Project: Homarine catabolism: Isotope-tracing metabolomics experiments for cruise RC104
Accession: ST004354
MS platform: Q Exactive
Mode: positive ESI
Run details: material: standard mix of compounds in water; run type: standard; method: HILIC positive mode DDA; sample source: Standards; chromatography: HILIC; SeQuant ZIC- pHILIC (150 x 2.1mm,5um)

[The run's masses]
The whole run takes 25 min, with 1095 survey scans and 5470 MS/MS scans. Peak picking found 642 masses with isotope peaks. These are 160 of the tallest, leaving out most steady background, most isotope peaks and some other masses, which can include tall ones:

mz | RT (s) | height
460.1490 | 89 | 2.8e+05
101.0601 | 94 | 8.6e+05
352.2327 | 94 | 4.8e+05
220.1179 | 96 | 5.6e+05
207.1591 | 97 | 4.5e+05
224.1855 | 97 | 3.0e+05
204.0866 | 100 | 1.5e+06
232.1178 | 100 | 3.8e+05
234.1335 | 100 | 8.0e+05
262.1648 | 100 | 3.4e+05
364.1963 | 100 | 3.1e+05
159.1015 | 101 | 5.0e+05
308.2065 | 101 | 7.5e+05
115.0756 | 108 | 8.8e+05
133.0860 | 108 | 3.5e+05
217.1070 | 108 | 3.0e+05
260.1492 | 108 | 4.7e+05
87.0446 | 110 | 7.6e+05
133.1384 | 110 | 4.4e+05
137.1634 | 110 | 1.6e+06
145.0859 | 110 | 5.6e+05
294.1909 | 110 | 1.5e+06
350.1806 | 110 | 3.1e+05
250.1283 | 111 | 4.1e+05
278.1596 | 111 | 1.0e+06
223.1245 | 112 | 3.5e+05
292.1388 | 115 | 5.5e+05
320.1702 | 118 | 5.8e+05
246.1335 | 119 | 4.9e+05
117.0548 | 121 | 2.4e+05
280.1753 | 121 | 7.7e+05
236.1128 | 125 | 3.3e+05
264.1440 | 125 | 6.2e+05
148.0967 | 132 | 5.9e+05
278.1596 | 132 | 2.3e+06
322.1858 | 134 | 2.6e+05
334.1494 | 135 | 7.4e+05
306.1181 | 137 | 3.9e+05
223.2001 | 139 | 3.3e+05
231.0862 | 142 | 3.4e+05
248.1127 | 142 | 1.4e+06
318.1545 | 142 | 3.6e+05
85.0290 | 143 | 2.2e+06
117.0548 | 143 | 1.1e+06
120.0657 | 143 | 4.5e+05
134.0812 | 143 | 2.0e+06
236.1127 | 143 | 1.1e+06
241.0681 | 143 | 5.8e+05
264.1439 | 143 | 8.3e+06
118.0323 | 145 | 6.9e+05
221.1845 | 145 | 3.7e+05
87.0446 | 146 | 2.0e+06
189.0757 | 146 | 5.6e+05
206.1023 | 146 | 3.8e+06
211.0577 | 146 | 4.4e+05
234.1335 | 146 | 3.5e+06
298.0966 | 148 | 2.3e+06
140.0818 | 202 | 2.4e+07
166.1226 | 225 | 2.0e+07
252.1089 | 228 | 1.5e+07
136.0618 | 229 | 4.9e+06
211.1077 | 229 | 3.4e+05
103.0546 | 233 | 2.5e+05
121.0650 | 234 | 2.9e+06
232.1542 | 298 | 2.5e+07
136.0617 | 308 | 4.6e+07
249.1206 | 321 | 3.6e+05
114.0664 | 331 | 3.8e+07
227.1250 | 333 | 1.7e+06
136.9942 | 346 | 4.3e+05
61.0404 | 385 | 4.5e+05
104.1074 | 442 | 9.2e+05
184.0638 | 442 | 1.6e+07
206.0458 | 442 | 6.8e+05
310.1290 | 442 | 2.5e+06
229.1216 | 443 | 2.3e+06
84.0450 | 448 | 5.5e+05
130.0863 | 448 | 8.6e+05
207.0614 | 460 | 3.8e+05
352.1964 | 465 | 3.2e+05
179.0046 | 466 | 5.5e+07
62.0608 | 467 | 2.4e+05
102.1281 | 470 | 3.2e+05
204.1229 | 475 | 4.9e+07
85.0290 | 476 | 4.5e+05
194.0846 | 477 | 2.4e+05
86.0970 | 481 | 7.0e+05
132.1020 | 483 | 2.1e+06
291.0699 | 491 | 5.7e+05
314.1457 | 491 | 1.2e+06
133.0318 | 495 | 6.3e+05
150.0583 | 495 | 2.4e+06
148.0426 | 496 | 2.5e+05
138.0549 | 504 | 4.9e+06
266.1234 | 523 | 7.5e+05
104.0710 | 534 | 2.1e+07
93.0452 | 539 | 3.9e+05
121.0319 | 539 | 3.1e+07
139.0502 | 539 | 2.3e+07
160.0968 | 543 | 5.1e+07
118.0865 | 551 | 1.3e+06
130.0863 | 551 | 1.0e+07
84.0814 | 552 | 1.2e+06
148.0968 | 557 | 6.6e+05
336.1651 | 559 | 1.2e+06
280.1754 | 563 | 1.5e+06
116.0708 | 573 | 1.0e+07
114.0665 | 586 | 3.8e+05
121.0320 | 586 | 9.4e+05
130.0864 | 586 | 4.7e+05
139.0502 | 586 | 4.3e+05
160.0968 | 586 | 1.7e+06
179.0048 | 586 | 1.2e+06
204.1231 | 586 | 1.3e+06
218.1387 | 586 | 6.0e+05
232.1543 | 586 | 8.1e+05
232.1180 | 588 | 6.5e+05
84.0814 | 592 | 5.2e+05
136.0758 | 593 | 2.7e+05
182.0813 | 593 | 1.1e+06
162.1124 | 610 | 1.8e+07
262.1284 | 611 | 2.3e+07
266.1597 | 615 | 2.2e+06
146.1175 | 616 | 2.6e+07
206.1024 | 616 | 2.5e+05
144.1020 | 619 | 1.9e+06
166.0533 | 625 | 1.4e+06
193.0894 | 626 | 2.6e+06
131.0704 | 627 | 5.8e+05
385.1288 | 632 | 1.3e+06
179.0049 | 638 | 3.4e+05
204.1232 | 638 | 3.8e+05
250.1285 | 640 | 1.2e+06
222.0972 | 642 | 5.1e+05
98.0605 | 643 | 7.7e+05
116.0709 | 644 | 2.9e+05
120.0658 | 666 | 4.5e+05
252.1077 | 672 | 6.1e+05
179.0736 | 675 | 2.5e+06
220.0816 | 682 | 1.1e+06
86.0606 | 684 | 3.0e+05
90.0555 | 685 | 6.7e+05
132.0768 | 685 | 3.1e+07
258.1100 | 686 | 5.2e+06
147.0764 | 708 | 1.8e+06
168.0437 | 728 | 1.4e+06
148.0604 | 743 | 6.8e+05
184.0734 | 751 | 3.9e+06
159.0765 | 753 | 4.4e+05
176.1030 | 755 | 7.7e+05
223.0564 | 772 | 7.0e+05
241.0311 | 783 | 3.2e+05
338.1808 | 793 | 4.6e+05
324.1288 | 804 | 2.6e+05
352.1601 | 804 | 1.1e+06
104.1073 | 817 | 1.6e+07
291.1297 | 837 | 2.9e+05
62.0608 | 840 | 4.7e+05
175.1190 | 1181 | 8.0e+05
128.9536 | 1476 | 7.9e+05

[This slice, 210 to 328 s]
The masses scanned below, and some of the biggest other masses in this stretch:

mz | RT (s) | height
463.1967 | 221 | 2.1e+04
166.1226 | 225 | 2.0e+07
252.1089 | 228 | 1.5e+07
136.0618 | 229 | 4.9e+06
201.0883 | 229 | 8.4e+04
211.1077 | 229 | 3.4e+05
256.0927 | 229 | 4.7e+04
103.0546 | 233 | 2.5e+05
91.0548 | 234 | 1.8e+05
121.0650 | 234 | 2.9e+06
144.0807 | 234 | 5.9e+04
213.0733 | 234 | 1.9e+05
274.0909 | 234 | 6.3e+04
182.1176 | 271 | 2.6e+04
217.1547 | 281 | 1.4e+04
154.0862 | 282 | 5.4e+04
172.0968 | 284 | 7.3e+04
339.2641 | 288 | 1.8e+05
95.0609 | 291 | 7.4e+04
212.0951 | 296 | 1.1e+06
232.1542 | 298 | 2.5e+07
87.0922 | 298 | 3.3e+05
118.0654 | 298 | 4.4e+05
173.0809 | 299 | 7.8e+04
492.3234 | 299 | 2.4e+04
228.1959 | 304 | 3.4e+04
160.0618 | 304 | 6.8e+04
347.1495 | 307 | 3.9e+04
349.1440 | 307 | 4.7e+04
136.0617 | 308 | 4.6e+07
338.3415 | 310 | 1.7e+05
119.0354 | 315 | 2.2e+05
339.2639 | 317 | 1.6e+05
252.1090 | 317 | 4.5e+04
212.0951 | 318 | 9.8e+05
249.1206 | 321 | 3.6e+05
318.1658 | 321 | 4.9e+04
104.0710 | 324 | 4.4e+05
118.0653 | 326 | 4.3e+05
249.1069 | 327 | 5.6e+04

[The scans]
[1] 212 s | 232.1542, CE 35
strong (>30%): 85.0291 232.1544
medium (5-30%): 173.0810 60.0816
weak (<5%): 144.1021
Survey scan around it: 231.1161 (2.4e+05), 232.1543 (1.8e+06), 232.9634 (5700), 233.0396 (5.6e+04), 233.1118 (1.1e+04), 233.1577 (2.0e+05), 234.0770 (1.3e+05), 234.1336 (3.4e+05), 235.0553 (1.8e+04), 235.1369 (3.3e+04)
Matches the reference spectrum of CAR 4:0: C11H22NO4, ion [M]+.
Peak formulas, by exact mass:
- 60.0816 C3H10N+
- 85.0291 C4H5O2+
- 144.1021 C7H14NO2+
- 173.0810 C8H13O4+
- 232.1544 C11H22NO4+ precursor

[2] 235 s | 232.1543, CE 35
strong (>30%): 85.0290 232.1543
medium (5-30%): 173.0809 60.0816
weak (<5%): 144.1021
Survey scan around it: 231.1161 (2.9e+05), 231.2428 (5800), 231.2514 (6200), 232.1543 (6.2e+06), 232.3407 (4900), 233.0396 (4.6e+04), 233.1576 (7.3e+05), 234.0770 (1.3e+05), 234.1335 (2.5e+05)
C11H22NO4, seen as [M]+: CAR 4:0.
Peak formulas, by exact mass:
- 60.0816 C3H10N+
- 85.0290 C4H5O2+
- 144.1021 C7H14NO2+
- 173.0809 C8H13O4+
- 232.1543 C11H22NO4+ precursor

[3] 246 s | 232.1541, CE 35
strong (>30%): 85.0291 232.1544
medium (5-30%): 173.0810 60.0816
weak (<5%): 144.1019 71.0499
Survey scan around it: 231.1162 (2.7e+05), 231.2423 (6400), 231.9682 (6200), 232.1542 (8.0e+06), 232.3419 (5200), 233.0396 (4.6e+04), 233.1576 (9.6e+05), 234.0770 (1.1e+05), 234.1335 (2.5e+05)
CAR 4:0, C11H22NO4, [M]+ (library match).
Peak formulas, by exact mass:
- 60.0816 C3H10N+
- 71.0499 C4H7O+
- 85.0291 C4H5O2+
- 144.1019 C7H14NO2+
- 173.0810 C8H13O4+
- 232.1544 C11H22NO4+ precursor

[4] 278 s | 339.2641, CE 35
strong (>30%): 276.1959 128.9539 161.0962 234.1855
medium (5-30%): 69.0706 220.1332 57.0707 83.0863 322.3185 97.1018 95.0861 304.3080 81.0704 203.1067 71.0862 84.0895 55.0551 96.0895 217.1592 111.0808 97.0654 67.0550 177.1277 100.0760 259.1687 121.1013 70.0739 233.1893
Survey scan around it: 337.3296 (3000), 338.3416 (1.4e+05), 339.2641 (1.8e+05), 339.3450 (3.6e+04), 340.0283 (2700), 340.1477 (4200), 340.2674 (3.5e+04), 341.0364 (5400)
Fragments with one fitting formula: 161.0962 C11H13O+, 121.1013 C9H13+, 111.0808 C7H11O+, 100.0760 C5H10NO+, 97.1018 C7H13+, 97.0654 C6H9O+, 95.0861 C7H11+, 83.0863 C6H11+, 81.0704 C6H9+, 71.0862 C5H11+.

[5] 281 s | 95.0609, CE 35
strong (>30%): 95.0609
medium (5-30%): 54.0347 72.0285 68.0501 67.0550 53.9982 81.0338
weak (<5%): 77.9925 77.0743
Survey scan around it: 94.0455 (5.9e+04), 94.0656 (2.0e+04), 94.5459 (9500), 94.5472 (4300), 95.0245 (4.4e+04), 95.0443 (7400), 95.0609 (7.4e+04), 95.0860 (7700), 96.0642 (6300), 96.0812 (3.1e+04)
Neutral losses: HCN to 68.0501. Fragments with one fitting formula: 68.0501 C4H6N+.

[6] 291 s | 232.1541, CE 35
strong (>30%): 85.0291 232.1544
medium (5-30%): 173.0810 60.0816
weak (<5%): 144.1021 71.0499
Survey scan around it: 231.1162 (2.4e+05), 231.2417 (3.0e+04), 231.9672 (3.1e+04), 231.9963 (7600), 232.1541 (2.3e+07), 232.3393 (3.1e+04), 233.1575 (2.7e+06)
CAR 4:0, C11H22NO4, [M]+ (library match).
Peak formulas, by exact mass:
- 60.0816 C3H10N+
- 71.0499 C4H7O+
- 85.0291 C4H5O2+
- 144.1021 C7H14NO2+
- 173.0810 C8H13O4+
- 232.1544 C11H22NO4+ precursor

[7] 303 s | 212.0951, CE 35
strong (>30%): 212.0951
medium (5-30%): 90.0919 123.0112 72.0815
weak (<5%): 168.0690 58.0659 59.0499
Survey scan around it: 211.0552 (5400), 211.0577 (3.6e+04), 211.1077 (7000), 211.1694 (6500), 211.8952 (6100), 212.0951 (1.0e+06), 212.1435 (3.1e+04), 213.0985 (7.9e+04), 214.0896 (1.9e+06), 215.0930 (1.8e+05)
The ion is C7H18NO4S+. Class: Organic sulfonic acids and derivatives.
Peak formulas, by exact mass:
- 58.0659 C3H8N+
- 59.0499 C3H7O+
- 72.0815 C4H10N+
- 90.0919 C4H12NO+
- 123.0112 C3H7O3S+
- 168.0690 C5H14NO3S+
- 212.0951 C7H18NO4S+ precursor

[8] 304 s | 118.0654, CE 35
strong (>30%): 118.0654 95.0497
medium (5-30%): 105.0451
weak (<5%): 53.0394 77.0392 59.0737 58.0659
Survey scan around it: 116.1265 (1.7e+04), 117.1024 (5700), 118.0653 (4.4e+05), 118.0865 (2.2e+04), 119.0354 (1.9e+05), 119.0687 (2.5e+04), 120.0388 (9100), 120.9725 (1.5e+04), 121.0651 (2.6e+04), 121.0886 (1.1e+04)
Ion formula probably C8H8N+.

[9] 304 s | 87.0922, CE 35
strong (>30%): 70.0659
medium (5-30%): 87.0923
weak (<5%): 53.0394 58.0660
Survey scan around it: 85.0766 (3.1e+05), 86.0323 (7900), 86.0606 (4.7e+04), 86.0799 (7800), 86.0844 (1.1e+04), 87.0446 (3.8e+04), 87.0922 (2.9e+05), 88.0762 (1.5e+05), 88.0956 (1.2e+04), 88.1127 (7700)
Likely formula C4H10N2 ([M+H]+, ion C4H11N2+).
Candidates for C4H10N2 [M+H]+, with the chance of each:
- 2-methylprop-1-ene-1,1-diamine, CC(C)=C(N)N 0.11
- 1-imino-2-methylpropan-2-amine, CC(C)(N)C=N 0.04
- but-3-ene-1,1-diamine, C=CCC(N)N 0.04
- 2-(methylideneamino)propan-2-amine, C=NC(C)(C)N 0.04
- pyrrolidin-3-amine, NC1CCNC1 0.03
- not listed 0.74
Peak formulas, by exact mass:
- 70.0659 C4H8N+
- 87.0923 C4H11N2+ precursor

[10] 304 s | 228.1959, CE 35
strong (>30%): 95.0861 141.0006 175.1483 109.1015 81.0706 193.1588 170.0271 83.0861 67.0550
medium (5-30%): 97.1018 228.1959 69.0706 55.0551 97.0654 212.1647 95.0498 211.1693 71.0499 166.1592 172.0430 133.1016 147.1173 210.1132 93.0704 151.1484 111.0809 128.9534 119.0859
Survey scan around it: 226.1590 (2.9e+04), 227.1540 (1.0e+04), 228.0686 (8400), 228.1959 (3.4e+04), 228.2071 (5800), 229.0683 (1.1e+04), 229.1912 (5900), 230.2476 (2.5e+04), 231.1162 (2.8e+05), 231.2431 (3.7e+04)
Likely formula C13H25NO2 ([M+H]+, ion C13H26NO2+).
Candidates for C13H25NO2 [M+H]+, with the chance of each:
- 13-aminotridec-8-enoic acid, NCCCCC=CCCCCCCC(=O)O 0.33
- not listed 0.67
Peak formulas, by exact mass:
- 55.0551 C4H7+
- 67.0550 C5H7+
- 69.0706 C5H9+
- 71.0499 C4H7O+
- 81.0706 C6H9+
- 83.0861 C6H11+
- 93.0704 C7H9+
- 95.0498 C6H7O+
- 95.0861 C7H11+
- 97.0654 C6H9O+
- 97.1018 C7H13+
- 109.1015 C8H13+
- 111.0809 C7H11O+
- 119.0859 C9H11+
- 133.1016 C10H13+
- 147.1173 C11H15+
- 151.1484 C11H19+
- 166.1592 C11H20N+
- 175.1483 C13H19+
- 193.1588 C13H21O+
- 211.1693 C13H23O2+
- 212.1647 C12H22NO2+
- 228.1959 C13H26NO2+ precursor

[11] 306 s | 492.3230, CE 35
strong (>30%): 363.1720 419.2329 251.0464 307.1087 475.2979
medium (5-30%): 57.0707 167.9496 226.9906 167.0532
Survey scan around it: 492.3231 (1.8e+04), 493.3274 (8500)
Likely formula C28H43O4P ([M+NH4]+, ion C28H47NO4P+).

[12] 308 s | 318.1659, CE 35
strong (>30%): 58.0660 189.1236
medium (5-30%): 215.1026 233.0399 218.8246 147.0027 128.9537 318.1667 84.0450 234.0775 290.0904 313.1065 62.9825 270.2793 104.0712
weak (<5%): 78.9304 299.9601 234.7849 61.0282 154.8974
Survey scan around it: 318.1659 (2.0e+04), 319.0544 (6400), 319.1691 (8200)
Neutral losses: C5H7NO3 to 189.1236. Fragments with one fitting formula: 104.0712 C4H10NO2+, 84.0450 C4H6NO+.

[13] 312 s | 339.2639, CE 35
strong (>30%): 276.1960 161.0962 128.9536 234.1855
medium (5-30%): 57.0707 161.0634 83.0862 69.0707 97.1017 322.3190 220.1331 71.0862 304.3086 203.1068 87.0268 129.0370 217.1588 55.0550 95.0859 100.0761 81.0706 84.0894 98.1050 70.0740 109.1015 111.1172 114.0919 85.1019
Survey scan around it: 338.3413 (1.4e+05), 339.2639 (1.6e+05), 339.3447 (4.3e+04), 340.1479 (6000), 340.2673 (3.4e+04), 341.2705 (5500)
Fragments with one fitting formula: 114.0919 C6H12NO+, 111.1172 C8H15+, 109.1015 C8H13+, 100.0761 C5H10NO+, 97.1017 C7H13+, 95.0859 C7H11+, 85.1019 C6H13+, 83.0862 C6H11+, 81.0706 C6H9+, 71.0862 C5H11+.

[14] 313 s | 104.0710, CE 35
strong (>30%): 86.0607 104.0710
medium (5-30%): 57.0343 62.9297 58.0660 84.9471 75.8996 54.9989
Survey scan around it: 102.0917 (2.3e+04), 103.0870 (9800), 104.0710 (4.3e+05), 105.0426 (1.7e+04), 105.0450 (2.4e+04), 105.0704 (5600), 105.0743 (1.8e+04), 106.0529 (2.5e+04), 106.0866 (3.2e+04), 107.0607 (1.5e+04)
[M+H]+ of C4H9NO2, probably 3-aminoisobutanoic acid, CC(CN)C(=O)O.
Candidates for C4H9NO2 [M+H]+, with the chance of each:
- 3-aminoisobutanoic acid, CC(CN)C(=O)O 0.79
- not listed 0.21
Peak formulas, by exact mass:
- 57.0343 C3H5O+
- 58.0660 C3H8N+
- 86.0607 C4H8NO+
- 104.0710 C4H10NO2+ precursor

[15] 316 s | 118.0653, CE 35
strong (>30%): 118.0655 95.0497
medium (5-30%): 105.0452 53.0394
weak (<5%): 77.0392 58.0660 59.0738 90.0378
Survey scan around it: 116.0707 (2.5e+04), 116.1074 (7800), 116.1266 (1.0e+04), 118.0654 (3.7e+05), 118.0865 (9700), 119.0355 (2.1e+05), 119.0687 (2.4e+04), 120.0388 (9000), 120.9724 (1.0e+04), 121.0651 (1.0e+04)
Ion formula probably C8H8N+.

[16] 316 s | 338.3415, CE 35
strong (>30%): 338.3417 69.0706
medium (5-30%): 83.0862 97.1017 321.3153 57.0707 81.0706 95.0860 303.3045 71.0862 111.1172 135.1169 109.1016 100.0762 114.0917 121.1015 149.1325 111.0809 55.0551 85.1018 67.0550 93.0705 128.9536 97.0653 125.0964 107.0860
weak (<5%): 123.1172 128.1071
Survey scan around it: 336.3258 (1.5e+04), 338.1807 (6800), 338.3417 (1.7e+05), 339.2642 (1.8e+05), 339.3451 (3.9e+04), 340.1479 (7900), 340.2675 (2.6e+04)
Likely formula C22H43NO ([M+H]+, ion C22H44NO+).
Peak formulas, by exact mass:
- 55.0551 C4H7+
- 57.0707 C4H9+
- 67.0550 C5H7+
- 69.0706 C5H9+
- 71.0862 C5H11+
- 81.0706 C6H9+
- 83.0862 C6H11+
- 85.1018 C6H13+
- 93.0705 C7H9+
- 95.0860 C7H11+
- 97.0653 C6H9O+
- 97.1017 C7H13+
- 100.0762 C5H10NO+
- 107.0860 C8H11+
- 109.1016 C8H13+
- 111.0809 C7H11O+
- 111.1172 C8H15+
- 114.0917 C6H12NO+
- 121.1015 C9H13+
- 123.1172 C9H15+
- 125.0964 C8H13O+
- 128.1071 C7H14NO+
- 135.1169 C10H15+
- 149.1325 C11H17+
- 321.3153 C22H41O+
- 338.3417 C22H44NO+ precursor

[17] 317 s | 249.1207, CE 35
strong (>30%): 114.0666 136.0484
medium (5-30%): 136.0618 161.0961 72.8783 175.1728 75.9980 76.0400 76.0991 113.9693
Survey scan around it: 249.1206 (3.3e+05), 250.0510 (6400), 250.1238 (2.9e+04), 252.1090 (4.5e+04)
Fragments with one fitting formula: 136.0618 C5H6N5+, 114.0666 C4H8N3O+, 76.0400 C2H6NO2+. Possible markers: 136.0618 (protonated adenine).

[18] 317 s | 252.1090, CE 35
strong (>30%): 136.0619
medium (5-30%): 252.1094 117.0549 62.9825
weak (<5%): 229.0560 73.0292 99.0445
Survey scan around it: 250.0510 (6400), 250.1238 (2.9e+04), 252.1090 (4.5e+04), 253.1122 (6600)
[M+H]+ of C10H13N5O3; best candidate, uncertain: Deoxyadenosine, Nc1ncnc2c1ncn2C1CC(O)C(CO)O1.
Candidates for C10H13N5O3 [M+H]+, with the chance of each:
- Deoxyadenosine, Nc1ncnc2c1ncn2C1CC(O)C(CO)O1 0.55
- 5'-deoxyadenosine, CC1OC(n2cnc3c(N)ncnc32)C(O)C1O 0.05
- not listed 0.40
Peak formulas, by exact mass:
- 117.0549 C5H9O3+
- 136.0619 C5H6N5+
- 252.1094 C10H14N5O3+ precursor

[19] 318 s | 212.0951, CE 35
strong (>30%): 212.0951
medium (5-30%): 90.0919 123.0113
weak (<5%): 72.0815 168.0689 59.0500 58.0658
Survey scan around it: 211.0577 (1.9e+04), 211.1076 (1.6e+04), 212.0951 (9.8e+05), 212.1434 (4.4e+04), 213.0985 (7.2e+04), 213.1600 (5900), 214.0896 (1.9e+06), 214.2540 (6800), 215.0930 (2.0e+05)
The ion is C7H18NO4S+. Class: Organic sulfonic acids and derivatives.
Peak formulas, by exact mass:
- 58.0658 C3H8N+
- 59.0500 C3H7O+
- 72.0815 C4H10N+
- 90.0919 C4H12NO+
- 123.0113 C3H7O3S+
- 168.0689 C5H14NO3S+
- 212.0951 C7H18NO4S+ precursor

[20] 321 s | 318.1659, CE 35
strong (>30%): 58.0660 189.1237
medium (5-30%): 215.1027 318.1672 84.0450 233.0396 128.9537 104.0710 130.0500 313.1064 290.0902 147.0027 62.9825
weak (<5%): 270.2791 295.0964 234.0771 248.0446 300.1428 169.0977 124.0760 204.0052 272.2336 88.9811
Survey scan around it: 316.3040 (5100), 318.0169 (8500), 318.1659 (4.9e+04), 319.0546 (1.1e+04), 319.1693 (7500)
Likely formula C13H23N3O6 ([M+H]+, ion C13H24N3O6+).
Peak formulas, by exact mass:
- 58.0660 C3H8N+
- 84.0450 C4H6NO+
- 104.0710 C4H10NO2+
- 130.0500 C5H8NO3+
- 189.1237 C8H17N2O3+
- 215.1027 C9H15N2O4+
- 318.1672 C13H24N3O6+ precursor

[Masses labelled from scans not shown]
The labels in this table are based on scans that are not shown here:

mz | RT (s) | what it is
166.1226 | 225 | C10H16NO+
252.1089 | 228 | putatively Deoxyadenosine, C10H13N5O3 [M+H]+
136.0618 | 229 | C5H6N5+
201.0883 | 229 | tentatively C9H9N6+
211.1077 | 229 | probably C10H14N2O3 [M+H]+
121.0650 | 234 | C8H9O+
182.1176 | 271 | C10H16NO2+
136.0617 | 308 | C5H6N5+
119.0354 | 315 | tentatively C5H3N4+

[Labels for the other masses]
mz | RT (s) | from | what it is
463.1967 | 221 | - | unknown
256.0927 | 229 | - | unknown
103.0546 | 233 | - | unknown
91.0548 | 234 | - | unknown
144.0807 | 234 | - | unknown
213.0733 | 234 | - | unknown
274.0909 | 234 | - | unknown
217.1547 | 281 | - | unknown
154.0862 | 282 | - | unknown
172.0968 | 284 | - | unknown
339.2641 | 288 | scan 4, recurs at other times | unknown (perhaps background, or a peak's tail)
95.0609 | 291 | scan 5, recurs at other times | unknown (perhaps background, or a peak's tail)
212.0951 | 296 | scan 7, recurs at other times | C7H18NO4S+ (perhaps background, or a peak's tail)
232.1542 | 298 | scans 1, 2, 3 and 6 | putatively CAR 4:0, C11H22NO4 [M]+
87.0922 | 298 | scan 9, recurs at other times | probably C4H10N2 [M+H]+ (perhaps background, or a peak's tail)
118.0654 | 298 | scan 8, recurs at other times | tentatively C8H8N+ (perhaps background, or a peak's tail)
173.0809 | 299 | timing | probably an in-source fragment of the molecule that gives 232.1542 (putatively CAR 4:0)
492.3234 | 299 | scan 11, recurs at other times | probably C28H43O4P [M+NH4]+ (perhaps background, or a peak's tail)
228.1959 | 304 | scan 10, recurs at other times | probably C13H25NO2 [M+H]+ (perhaps background, or a peak's tail)
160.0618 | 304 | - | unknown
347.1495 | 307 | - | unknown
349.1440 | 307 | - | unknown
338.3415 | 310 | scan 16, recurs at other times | probably C22H43NO [M+H]+ (perhaps background, or a peak's tail)
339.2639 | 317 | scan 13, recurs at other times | unknown (perhaps background, or a peak's tail)
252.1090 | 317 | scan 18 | tentatively Deoxyadenosine, C10H13N5O3 [M+H]+
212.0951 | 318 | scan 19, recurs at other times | C7H18NO4S+ (perhaps background, or a peak's tail)
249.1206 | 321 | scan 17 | unknown
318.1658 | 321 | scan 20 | probably C13H23N3O6 [M+H]+
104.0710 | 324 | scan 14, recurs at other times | likely 3-aminoisobutanoic acid, C4H9NO2 [M+H]+ (perhaps background, or a peak's tail)
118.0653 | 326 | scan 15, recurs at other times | tentatively C8H8N+ (perhaps background, or a peak's tail)
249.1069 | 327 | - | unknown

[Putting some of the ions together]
- At 298 s, 2 masses probably come from one molecule, putatively CAR 4:0 (C11H22NO4): 232.1542 [M]+ and 173.0809 fragment.